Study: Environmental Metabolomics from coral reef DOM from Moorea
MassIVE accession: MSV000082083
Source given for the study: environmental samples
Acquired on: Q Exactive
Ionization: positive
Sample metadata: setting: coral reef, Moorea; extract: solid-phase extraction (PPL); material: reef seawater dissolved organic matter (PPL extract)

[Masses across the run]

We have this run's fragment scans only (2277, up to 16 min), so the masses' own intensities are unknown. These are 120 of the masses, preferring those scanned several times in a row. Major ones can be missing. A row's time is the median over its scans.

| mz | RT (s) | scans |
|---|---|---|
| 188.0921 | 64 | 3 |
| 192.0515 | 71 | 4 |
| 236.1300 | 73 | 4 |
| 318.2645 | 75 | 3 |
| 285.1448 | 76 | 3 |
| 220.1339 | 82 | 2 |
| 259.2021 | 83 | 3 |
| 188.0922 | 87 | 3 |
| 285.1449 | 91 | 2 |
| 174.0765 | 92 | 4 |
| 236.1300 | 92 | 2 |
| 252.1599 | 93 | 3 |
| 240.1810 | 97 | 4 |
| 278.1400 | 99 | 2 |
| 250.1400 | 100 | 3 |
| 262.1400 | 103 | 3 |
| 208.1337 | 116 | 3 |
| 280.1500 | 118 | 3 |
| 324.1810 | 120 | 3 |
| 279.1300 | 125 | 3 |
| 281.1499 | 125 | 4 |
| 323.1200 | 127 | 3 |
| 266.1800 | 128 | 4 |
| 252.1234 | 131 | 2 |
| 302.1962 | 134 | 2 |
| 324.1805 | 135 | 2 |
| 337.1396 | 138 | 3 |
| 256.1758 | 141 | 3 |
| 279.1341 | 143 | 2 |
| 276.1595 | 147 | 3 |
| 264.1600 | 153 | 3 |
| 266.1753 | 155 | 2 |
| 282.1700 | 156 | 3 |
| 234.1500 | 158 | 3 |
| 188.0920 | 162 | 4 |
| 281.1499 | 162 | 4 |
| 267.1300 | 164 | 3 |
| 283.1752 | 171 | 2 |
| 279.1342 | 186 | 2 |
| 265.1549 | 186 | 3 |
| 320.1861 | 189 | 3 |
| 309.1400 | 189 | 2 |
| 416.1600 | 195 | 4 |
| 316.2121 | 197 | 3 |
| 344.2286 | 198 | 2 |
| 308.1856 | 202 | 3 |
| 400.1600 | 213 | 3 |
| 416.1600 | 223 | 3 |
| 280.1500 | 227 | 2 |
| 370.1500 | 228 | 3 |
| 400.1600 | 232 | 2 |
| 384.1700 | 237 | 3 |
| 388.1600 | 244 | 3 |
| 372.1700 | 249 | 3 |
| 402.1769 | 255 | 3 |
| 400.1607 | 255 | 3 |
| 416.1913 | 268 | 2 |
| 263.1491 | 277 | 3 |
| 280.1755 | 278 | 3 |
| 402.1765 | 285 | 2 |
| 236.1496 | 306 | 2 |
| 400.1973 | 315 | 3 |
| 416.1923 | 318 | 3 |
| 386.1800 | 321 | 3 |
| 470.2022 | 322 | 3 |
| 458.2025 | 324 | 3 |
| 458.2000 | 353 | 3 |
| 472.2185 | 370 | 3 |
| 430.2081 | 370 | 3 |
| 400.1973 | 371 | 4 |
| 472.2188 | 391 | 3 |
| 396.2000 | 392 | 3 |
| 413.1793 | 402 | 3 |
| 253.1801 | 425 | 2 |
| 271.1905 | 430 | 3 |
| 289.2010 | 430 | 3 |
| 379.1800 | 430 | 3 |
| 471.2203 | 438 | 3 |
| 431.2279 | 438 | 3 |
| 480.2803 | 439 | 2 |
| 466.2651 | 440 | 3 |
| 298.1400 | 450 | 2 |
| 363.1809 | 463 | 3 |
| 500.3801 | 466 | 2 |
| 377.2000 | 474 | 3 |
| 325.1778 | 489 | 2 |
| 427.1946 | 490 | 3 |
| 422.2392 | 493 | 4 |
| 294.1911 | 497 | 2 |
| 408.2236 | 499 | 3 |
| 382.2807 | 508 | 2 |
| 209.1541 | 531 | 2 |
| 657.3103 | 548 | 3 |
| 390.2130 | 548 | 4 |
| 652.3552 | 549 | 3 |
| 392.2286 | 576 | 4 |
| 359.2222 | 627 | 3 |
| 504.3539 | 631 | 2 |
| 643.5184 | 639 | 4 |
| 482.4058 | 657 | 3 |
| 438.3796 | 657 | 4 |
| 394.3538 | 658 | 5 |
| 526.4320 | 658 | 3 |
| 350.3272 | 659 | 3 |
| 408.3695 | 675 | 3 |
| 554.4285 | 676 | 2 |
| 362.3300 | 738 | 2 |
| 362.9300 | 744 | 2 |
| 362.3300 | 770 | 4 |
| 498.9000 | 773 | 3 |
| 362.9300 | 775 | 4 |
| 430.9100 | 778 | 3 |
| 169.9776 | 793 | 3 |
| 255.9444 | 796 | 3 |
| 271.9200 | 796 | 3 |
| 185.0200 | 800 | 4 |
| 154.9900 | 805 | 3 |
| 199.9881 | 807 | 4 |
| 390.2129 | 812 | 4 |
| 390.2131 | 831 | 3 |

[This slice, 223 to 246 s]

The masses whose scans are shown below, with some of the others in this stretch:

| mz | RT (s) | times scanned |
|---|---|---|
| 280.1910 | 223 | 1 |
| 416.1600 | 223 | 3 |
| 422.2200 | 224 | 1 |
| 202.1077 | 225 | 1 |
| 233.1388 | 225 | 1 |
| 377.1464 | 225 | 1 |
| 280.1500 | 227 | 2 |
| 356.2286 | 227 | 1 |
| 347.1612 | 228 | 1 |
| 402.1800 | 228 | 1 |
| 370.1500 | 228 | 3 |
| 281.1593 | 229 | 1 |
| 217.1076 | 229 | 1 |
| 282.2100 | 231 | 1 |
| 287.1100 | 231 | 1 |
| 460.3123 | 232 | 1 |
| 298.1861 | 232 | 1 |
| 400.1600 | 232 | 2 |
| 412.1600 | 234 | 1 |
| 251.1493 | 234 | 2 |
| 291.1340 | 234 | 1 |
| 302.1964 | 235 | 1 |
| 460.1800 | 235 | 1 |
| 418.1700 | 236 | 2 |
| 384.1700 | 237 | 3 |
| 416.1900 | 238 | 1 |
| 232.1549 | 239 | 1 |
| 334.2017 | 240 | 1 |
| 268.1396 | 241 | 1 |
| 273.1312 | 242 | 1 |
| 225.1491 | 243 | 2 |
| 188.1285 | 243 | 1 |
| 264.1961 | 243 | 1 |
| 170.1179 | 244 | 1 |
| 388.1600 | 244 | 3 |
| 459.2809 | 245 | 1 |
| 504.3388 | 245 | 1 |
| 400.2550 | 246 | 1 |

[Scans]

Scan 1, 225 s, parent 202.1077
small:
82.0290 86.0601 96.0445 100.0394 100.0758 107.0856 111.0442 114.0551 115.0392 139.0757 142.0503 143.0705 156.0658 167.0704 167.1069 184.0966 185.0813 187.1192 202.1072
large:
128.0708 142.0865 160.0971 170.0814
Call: Ion formula C9H16NO4+; adduct and structure open. Confidence 1.00.
Peak assignments:
  96.0445 C5H6NO+
  100.0394 C4H6NO2+
  100.0758 C5H10NO+
  114.0551 C5H8NO2+ (loss of C4H8O2)
  128.0708 C6H10NO2+ (loss of C3H6O2)
  142.0503 C6H8NO3+ (loss of C3H8O)
  142.0865 C7H12NO2+ (loss of C2H4O2)
  156.0658 C7H10NO3+ (loss of C2H6O)
  160.0971 C7H14NO3+ (loss of C2H2O)
  170.0814 C8H12NO3+ (loss of CH4O)
  202.1072 C9H16NO4+ (precursor)

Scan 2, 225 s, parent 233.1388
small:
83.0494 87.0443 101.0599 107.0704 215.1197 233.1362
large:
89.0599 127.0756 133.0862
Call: Ion formula C11H21O5+; adduct and structure open. Confidence 0.99.
Peak assignments:
  83.0494 C5H7O+
  89.0599 C4H9O2+
  127.0756 C7H11O2+
  133.0862 C6H13O3+
  233.1362 C11H21O5+ (precursor)

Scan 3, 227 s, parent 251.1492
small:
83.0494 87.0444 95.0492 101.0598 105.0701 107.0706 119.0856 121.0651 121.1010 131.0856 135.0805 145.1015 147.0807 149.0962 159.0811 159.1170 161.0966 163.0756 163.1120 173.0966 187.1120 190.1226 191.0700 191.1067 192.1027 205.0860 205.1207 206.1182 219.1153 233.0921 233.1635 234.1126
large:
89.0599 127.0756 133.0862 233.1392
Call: Ion C11H23O6+, likely [M+H]+ of C11H22O6; structure open. Confidence 0.99.
Peak assignments:
  89.0599 C4H9O2+
  101.0598 C5H9O2+
  127.0756 C7H11O2+
  133.0862 C6H13O3+
  233.1392 C11H21O5+ (loss of H2O)

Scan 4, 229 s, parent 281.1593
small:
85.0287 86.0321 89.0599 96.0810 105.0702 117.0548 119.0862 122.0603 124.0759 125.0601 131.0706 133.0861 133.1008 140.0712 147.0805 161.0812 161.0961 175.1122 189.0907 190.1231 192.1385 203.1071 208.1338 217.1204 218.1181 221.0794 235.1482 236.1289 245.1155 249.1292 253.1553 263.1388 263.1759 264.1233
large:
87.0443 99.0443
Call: Ion C12H25O7+, likely [M+H]+ of C12H24O7; structure open. Confidence 0.96.
Peak assignments:
  85.0287 C4H5O2+
  87.0443 C4H7O2+
  89.0599 C4H9O2+
  99.0443 C5H7O2+
  117.0548 C5H9O3+
  131.0706 C6H11O3+
  133.0861 C6H13O3+
  161.0812 C7H13O4+

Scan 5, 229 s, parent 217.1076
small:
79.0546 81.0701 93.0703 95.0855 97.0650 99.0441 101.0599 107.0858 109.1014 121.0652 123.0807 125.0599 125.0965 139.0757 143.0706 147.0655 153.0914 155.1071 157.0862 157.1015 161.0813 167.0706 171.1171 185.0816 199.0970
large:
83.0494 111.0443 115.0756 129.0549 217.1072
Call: Ion formula C10H17O5+; adduct and structure open. Confidence 0.94.
Peak assignments:
  83.0494 C5H7O+
  97.0650 C6H9O+
  101.0599 C5H9O2+
  111.0443 C6H7O2+
  115.0756 C6H11O2+
  123.0807 C8H11O+ (loss of C2H6O4)
  129.0549 C6H9O3+ (loss of C4H8O2)
  143.0706 C7H11O3+ (loss of C3H6O2)
  147.0655 C6H11O4+ (loss of C4H6O)
  157.0862 C8H13O3+ (loss of C2H4O2)
  161.0813 C7H13O4+ (loss of C3H4O)
  217.1072 C10H17O5+ (precursor)

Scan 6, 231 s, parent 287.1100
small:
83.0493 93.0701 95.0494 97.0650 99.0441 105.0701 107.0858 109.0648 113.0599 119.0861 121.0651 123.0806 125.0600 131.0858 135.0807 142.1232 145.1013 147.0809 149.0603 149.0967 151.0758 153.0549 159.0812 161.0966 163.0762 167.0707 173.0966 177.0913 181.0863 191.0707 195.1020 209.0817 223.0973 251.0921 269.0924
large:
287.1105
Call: Ion C11H20NaO7+, likely [M+Na]+ of C11H20O7; structure open. This ion alone may not settle the call. Confidence 0.74.
Peak assignments:
  83.0493 C5H7O+
  93.0701 C7H9+
  95.0494 C6H7O+
  97.0650 C6H9O+
  99.0441 C5H7O2+
  105.0701 C8H9+
  107.0858 C8H11+
  109.0648 C7H9O+
  113.0599 C6H9O2+
  119.0861 C9H11+
  121.0651 C8H9O+
  123.0806 C8H11O+
  125.0600 C7H9O2+
  131.0858 C10H11+
  135.0807 C9H11O+
  145.1013 C11H13+
  147.0809 C10H11O+
  149.0603 C9H9O2+
  149.0967 C10H13O+
  151.0758 C9H11O2+
  153.0549 C8H9O3+
  163.0762 C10H11O2+
  167.0707 C9H11O3+
  181.0863 C10H13O3+
  191.0707 C11H11O3+
  195.1020 C11H15O3+
  209.0817 C11H13O4+
  287.1105 C11H20NaO7+ (precursor)

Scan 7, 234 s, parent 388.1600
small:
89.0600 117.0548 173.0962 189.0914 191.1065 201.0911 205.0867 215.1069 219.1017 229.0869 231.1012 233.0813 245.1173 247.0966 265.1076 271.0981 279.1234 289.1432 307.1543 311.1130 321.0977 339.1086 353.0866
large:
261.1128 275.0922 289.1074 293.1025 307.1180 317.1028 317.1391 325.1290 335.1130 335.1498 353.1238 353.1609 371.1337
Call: Ion C17H26NO9+, likely [M+NH4]+ of C17H22O9; structure open. Confidence 0.98. Class: Prenol lipids.
Peak assignments:
  89.0600 C4H9O2+
  117.0548 C5H9O3+
  173.0962 C12H13O+
  189.0914 C12H13O2+
  191.1065 C12H15O2+
  201.0911 C13H13O2+
  205.0867 C12H13O3+
  215.1069 C14H15O2+
  219.1017 C13H15O3+
  229.0869 C14H13O3+
  231.1012 C14H15O3+
  245.1173 C15H17O3+
  247.0966 C14H15O4+
  261.1128 C15H17O4+
  265.1076 C14H17O5+
  275.0922 C15H15O5+
  279.1234 C15H19O5+
  289.1074 C16H17O5+
  293.1025 C15H17O6+
  307.1180 C16H19O6+
  311.1130 C15H19O7+ (loss of C2H7NO2)
  317.1028 C17H17O6+
  321.0977 C16H17O7+
  325.1290 C16H21O7+ (loss of CH5NO2)
  335.1130 C17H19O7+ (loss of 2 H2O + NH3)
  339.1086 C16H19O8+
  353.1238 C17H21O8+ (loss of H2O + NH3)
  371.1337 C17H23O9+ (loss of NH3)

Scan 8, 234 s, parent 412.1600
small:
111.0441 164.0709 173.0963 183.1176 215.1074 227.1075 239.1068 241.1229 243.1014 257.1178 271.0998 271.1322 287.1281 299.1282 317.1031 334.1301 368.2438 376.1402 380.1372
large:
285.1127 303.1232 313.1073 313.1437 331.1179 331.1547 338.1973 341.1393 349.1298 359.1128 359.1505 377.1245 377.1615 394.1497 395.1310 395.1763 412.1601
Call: Ion formula C19H26NO9+; adduct and structure open. Confidence 0.99.
Peak assignments:
  111.0441 C6H7O2+
  164.0709 C9H10NO2+
  173.0963 C12H13O+
  183.1176 C14H15+
  215.1074 C14H15O2+
  227.1075 C15H15O2+
  239.1068 C16H15O2+
  241.1229 C16H17O2+
  243.1014 C15H15O3+
  257.1178 C16H17O3+
  285.1127 C17H17O4+
  287.1281 C17H19O4+
  299.1282 C18H19O4+
  303.1232 C17H19O5+
  313.1073 C18H17O5+
  317.1031 C17H17O6+
  331.1179 C18H19O6+
  334.1301 C17H20NO6+ (loss of C2H6O3)
  349.1298 C18H21O7+ (loss of CH5NO2)
  359.1128 C19H19O7+ (loss of 2 H2O + NH3)
  376.1402 C19H22NO7+ (loss of 2 H2O)
  377.1245 C19H21O8+ (loss of H2O + NH3)
  394.1497 C19H24NO8+ (loss of H2O)
  412.1601 C19H26NO9+ (precursor)

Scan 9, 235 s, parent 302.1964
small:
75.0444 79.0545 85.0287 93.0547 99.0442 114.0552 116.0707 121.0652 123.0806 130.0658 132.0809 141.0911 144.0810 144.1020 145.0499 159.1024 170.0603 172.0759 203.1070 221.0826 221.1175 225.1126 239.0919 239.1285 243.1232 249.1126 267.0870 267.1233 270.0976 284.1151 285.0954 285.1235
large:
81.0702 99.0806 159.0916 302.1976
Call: Ion formula C15H28NO5+; adduct and structure open. Confidence 1.00.
Peak assignments:
  75.0444 C3H7O2+
  81.0702 C6H9+
  85.0287 C4H5O2+
  93.0547 C3H9O3+
  99.0806 C6H11O+
  114.0552 C5H8NO2+
  116.0707 C5H10NO2+
  132.0809 C9H10N+
  141.0911 C8H13O2+
  144.0810 C10H10N+
  144.1020 C7H14NO2+
  159.1024 C8H15O3+
  221.1175 C13H17O3+
  243.1232 C12H19O5+ (loss of C3H9N)
  302.1976 C15H28NO5+ (precursor)

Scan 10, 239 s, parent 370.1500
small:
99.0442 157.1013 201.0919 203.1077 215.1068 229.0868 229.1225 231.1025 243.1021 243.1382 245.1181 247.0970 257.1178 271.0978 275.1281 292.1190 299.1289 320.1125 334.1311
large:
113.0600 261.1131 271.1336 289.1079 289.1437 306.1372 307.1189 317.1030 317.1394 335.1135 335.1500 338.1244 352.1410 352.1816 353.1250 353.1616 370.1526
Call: Ion formula C17H24NO8+; adduct and structure open. Confidence 0.99.
Peak assignments:
  99.0442 C5H7O2+
  113.0600 C6H9O2+
  157.1013 C12H13+
  201.0919 C13H13O2+
  203.1077 C13H15O2+
  215.1068 C14H15O2+
  229.0868 C14H13O3+
  229.1225 C15H17O2+
  231.1025 C14H15O3+
  243.1021 C15H15O3+
  243.1382 C16H19O2+
  245.1181 C15H17O3+
  247.0970 C14H15O4+
  257.1178 C16H17O3+
  261.1131 C15H17O4+
  271.0978 C16H15O4+
  275.1281 C16H19O4+ (loss of CH5NO4)
  289.1079 C16H17O5+
  292.1190 C15H18NO5+ (loss of C2H6O3)
  307.1189 C16H19O6+ (loss of CH5NO2)
  317.1030 C17H17O6+ (loss of 2 H2O + NH3)
  320.1125 C16H18NO6+
  335.1135 C17H19O7+ (loss of H2O + NH3)
  338.1244 C16H20NO7+ (loss of CH4O)
  352.1410 C17H22NO7+ (loss of H2O)
  353.1250 C17H21O8+ (loss of NH3)
  370.1526 C17H24NO8+ (precursor)

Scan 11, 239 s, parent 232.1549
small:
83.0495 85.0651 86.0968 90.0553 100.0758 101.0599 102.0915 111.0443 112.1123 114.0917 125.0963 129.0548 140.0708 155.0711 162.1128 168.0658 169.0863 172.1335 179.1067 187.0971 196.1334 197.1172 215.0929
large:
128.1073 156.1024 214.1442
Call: Ion formula C11H22NO4+; adduct and structure open. Confidence 0.98.
Peak assignments:
  90.0553 C3H8NO2+
  111.0443 C6H7O2+
  112.1123 C7H14N+
  128.1073 C7H14NO+
  156.1024 C8H14NO2+ (loss of C3H8O2)
  169.0863 C9H13O3+
  214.1442 C11H20NO3+ (loss of H2O)

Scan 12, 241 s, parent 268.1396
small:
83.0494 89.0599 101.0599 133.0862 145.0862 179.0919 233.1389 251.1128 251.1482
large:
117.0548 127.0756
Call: Ion C10H22NO7+, likely [M+NH4]+ of C10H18O7; structure open. Confidence 0.93. Class: Carboxylic acids and derivatives.
Peak assignments:
  101.0599 C5H9O2+
  117.0548 C5H9O3+
  127.0756 C7H11O2+
Possible structures for C10H18O7 [M+NH4]+ (probability):
  CC(O)C(=O)OCCOCCOC(=O)C(C)O, p=0.14
  3-[2-[2-(2-carboxyethoxy)ethoxy]ethoxy]propanoic acid, O=C(O)CCOCCOCCOCCC(=O)O, p=0.04
  none of these, p=0.82

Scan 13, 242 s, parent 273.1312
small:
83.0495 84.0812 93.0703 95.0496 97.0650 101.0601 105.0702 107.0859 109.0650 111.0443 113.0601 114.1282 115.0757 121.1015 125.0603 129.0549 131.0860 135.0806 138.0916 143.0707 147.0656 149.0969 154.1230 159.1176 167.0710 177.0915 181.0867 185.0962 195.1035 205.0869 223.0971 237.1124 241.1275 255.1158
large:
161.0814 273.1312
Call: Ion C11H22NaO6+, likely [M+Na]+ of C11H22O6; structure open. This ion alone may not settle the call. Confidence 0.91.
Peak assignments:
  83.0495 C5H7O+
  93.0703 C7H9+
  95.0496 C6H7O+
  97.0650 C6H9O+
  101.0601 C5H9O2+
  105.0702 C8H9+
  107.0859 C8H11+
  109.0650 C7H9O+
  111.0443 C6H7O2+
  113.0601 C6H9O2+
  115.0757 C6H11O2+
  121.1015 C9H13+
  125.0603 C7H9O2+
  129.0549 C6H9O3+
  131.0860 C10H11+
  135.0806 C9H11O+
  143.0707 C7H11O3+
  147.0656 C6H11O4+
  149.0969 C10H13O+
  161.0814 C7H13O4+
  167.0710 C9H11O3+
  177.0915 C11H13O2+
  181.0867 C10H13O3+
  273.1312 C11H22NaO6+ (precursor)

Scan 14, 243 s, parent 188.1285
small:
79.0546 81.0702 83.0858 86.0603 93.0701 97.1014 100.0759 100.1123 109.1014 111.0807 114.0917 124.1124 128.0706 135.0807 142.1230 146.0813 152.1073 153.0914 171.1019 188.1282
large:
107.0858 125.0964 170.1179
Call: [M+H]+ of C9H17NO3; best candidate, uncertain: 9-amino-9-oxononanoic acid, NC(=O)CCCCCCCC(=O)O. Confidence 0.53. Class: Fatty Acyls.
Peak assignments:
  79.0546 C6H7+
  83.0858 C6H11+
  93.0701 C7H9+
  97.1014 C7H13+ (loss of C2H5NO3)
  107.0858 C8H11+
  124.1124 C8H14N+ (loss of CH2O2 + H2O)
  125.0964 C8H13O+ (loss of CH5NO2)
  135.0807 C9H11O+ (loss of 2 H2O + NH3)
  142.1230 C8H16NO+ (loss of CH2O2)
  152.1073 C9H14NO+ (loss of 2 H2O)
  153.0914 C9H13O2+ (loss of H2O + NH3)
  170.1179 C9H16NO2+ (loss of H2O)
  171.1019 C9H15O3+ (loss of NH3)
  188.1282 C9H18NO3+ (precursor)
Possible structures for C9H17NO3 [M+H]+ (probability):
  9-amino-9-oxononanoic acid, NC(=O)CCCCCCCC(=O)O, p=0.53
  8-amino-7-oxononanoic acid, CC(N)C(=O)CCCCCC(=O)O, p=0.07
  8-amino-2-methyl-8-oxooctanoic acid, CC(CCCCCC(N)=O)C(=O)O, p=0.05
  none of these, p=0.35

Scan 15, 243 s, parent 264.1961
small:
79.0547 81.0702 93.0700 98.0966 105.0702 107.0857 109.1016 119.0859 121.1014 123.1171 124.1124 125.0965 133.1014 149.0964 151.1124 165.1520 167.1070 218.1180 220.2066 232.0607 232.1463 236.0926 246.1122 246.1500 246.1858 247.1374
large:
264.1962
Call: Ion formula C16H26NO2+; adduct and structure open. Confidence 1.00.
Peak assignments:
  93.0700 C7H9+
  98.0966 C6H12N+
  105.0702 C8H9+
  107.0857 C8H11+
  121.1014 C9H13+
  123.1171 C9H15+
  124.1124 C8H14N+
  125.0965 C8H13O+
  149.0964 C10H13O+
  167.1070 C10H15O2+ (loss of C6H11N)
  220.2066 C15H26N+ (loss of CO2)
  232.1463 C15H20O2+•
  246.1858 C16H24NO+ (loss of H2O)
  264.1962 C16H26NO2+ (precursor)

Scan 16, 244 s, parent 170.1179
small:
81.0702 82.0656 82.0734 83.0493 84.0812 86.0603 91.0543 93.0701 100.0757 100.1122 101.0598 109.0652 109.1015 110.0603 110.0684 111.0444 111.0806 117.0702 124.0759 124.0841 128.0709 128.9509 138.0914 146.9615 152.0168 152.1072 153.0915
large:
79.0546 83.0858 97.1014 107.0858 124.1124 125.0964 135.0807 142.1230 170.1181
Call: Elutes with scan 14, and the two masses fit one molecule, C9H17NO3, as [M+H]+ there and [M+H-H2O]+ here. That would make the ion C9H16NO2+.
Peak assignments:
  79.0546 C6H7+ (loss of C3H9NO2)
  81.0702 C6H9+ (loss of C3H7NO2)
  82.0656 C5H8N+ (loss of C4H8O2)
  83.0493 C5H7O+ (loss of C4H9NO)
  83.0858 C6H11+ (loss of C3H5NO2)
  86.0603 C4H8NO+ (loss of C5H8O)
  91.0543 C7H7+
  93.0701 C7H9+ (loss of C2H7NO2)
  97.1014 C7H13+ (loss of C2H3NO2)
  100.0757 C5H10NO+ (loss of C4H6O)
  100.1122 C6H14N+ (loss of C3H2O2)
  107.0858 C8H11+ (loss of CH5NO2)
  109.0652 C7H9O+ (loss of C2H7NO)
  109.1015 C8H13+ (loss of CH3NO2)
  110.0603 C6H8NO+ (loss of C3H8O)
  111.0444 C6H7O2+ (loss of C3H9N)
  111.0806 C7H11O+ (loss of C2H5NO)
  124.1124 C8H14N+ (loss of CH2O2)
  125.0964 C8H13O+ (loss of CH3NO)
  128.0709 C6H10NO2+ (loss of C3H6)
  135.0807 C9H11O+ (loss of H2O + NH3)
  138.0914 C8H12NO+ (loss of CH4O)
  142.1230 C8H16NO+ (loss of CO)
  152.1072 C9H14NO+ (loss of H2O)
  153.0915 C9H13O2+ (loss of NH3)
  170.1181 C9H16NO2+ (precursor)

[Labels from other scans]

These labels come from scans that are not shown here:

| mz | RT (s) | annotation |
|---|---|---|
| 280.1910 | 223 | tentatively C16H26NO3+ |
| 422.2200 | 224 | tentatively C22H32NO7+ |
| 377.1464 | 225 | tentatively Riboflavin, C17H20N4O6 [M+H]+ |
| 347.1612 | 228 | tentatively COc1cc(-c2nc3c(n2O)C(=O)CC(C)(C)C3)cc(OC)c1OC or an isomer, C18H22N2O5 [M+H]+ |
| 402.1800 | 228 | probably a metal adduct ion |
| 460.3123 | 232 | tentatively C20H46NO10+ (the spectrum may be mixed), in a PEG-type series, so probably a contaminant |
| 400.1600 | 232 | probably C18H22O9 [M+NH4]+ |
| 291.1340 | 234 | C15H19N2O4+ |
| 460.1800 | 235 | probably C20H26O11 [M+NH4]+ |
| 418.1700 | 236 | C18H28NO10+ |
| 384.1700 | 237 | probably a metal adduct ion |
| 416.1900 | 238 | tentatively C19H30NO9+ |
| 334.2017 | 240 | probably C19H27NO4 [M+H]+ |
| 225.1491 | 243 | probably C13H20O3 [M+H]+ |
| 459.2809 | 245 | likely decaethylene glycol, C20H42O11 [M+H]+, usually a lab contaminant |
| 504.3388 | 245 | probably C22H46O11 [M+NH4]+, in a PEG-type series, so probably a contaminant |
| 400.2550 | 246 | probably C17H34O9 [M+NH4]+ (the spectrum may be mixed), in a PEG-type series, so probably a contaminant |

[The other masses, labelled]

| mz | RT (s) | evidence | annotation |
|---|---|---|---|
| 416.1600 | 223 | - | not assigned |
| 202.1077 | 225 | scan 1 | C9H16NO4+ |
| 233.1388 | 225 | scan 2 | C11H21O5+ |
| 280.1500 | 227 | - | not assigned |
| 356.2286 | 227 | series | likely a PEG-type polymer or detergent, in a series 44.026 Da apart in neutral mass |
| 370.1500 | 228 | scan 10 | C17H24NO8+ |
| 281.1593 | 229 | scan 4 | probably C12H24O7 [M+H]+ |
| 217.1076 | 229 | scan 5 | C10H17O5+ |
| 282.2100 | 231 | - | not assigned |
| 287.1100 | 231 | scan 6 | probably C11H20O7 [M+Na]+ |
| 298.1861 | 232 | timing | probably [M+NH4]+ of the molecule that gives 281.1593 (C12H24O7) |
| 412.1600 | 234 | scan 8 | C19H26NO9+ |
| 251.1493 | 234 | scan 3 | probably C11H22O6 [M+H]+ |
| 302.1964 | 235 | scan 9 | C15H28NO5+ |
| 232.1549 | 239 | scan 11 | C11H22NO4+ |
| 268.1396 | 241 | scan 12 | probably C10H18O7 [M+NH4]+ |
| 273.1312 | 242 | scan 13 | probably C11H22O6 [M+Na]+ |
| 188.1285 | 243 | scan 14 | tentatively 9-amino-9-oxononanoic acid, C9H17NO3 [M+H]+ |
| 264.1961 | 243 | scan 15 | C16H26NO2+ |
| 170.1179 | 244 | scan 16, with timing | probably [M+H-H2O]+ of the molecule that gives 188.1285 (tentatively 9-amino-9-oxononanoic acid) |
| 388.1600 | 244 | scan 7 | probably C17H22O9 [M+NH4]+ |

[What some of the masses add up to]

- At 229 s, 2 masses probably come from one molecule, C12H24O7: 281.1593 [M+H]+ and 298.1861 [M+NH4]+.
- At 243 s, 2 masses probably come from one molecule, tentatively 9-amino-9-oxononanoic acid (C9H17NO3): 188.1285 [M+H]+ and 170.1179 [M+H-H2O]+.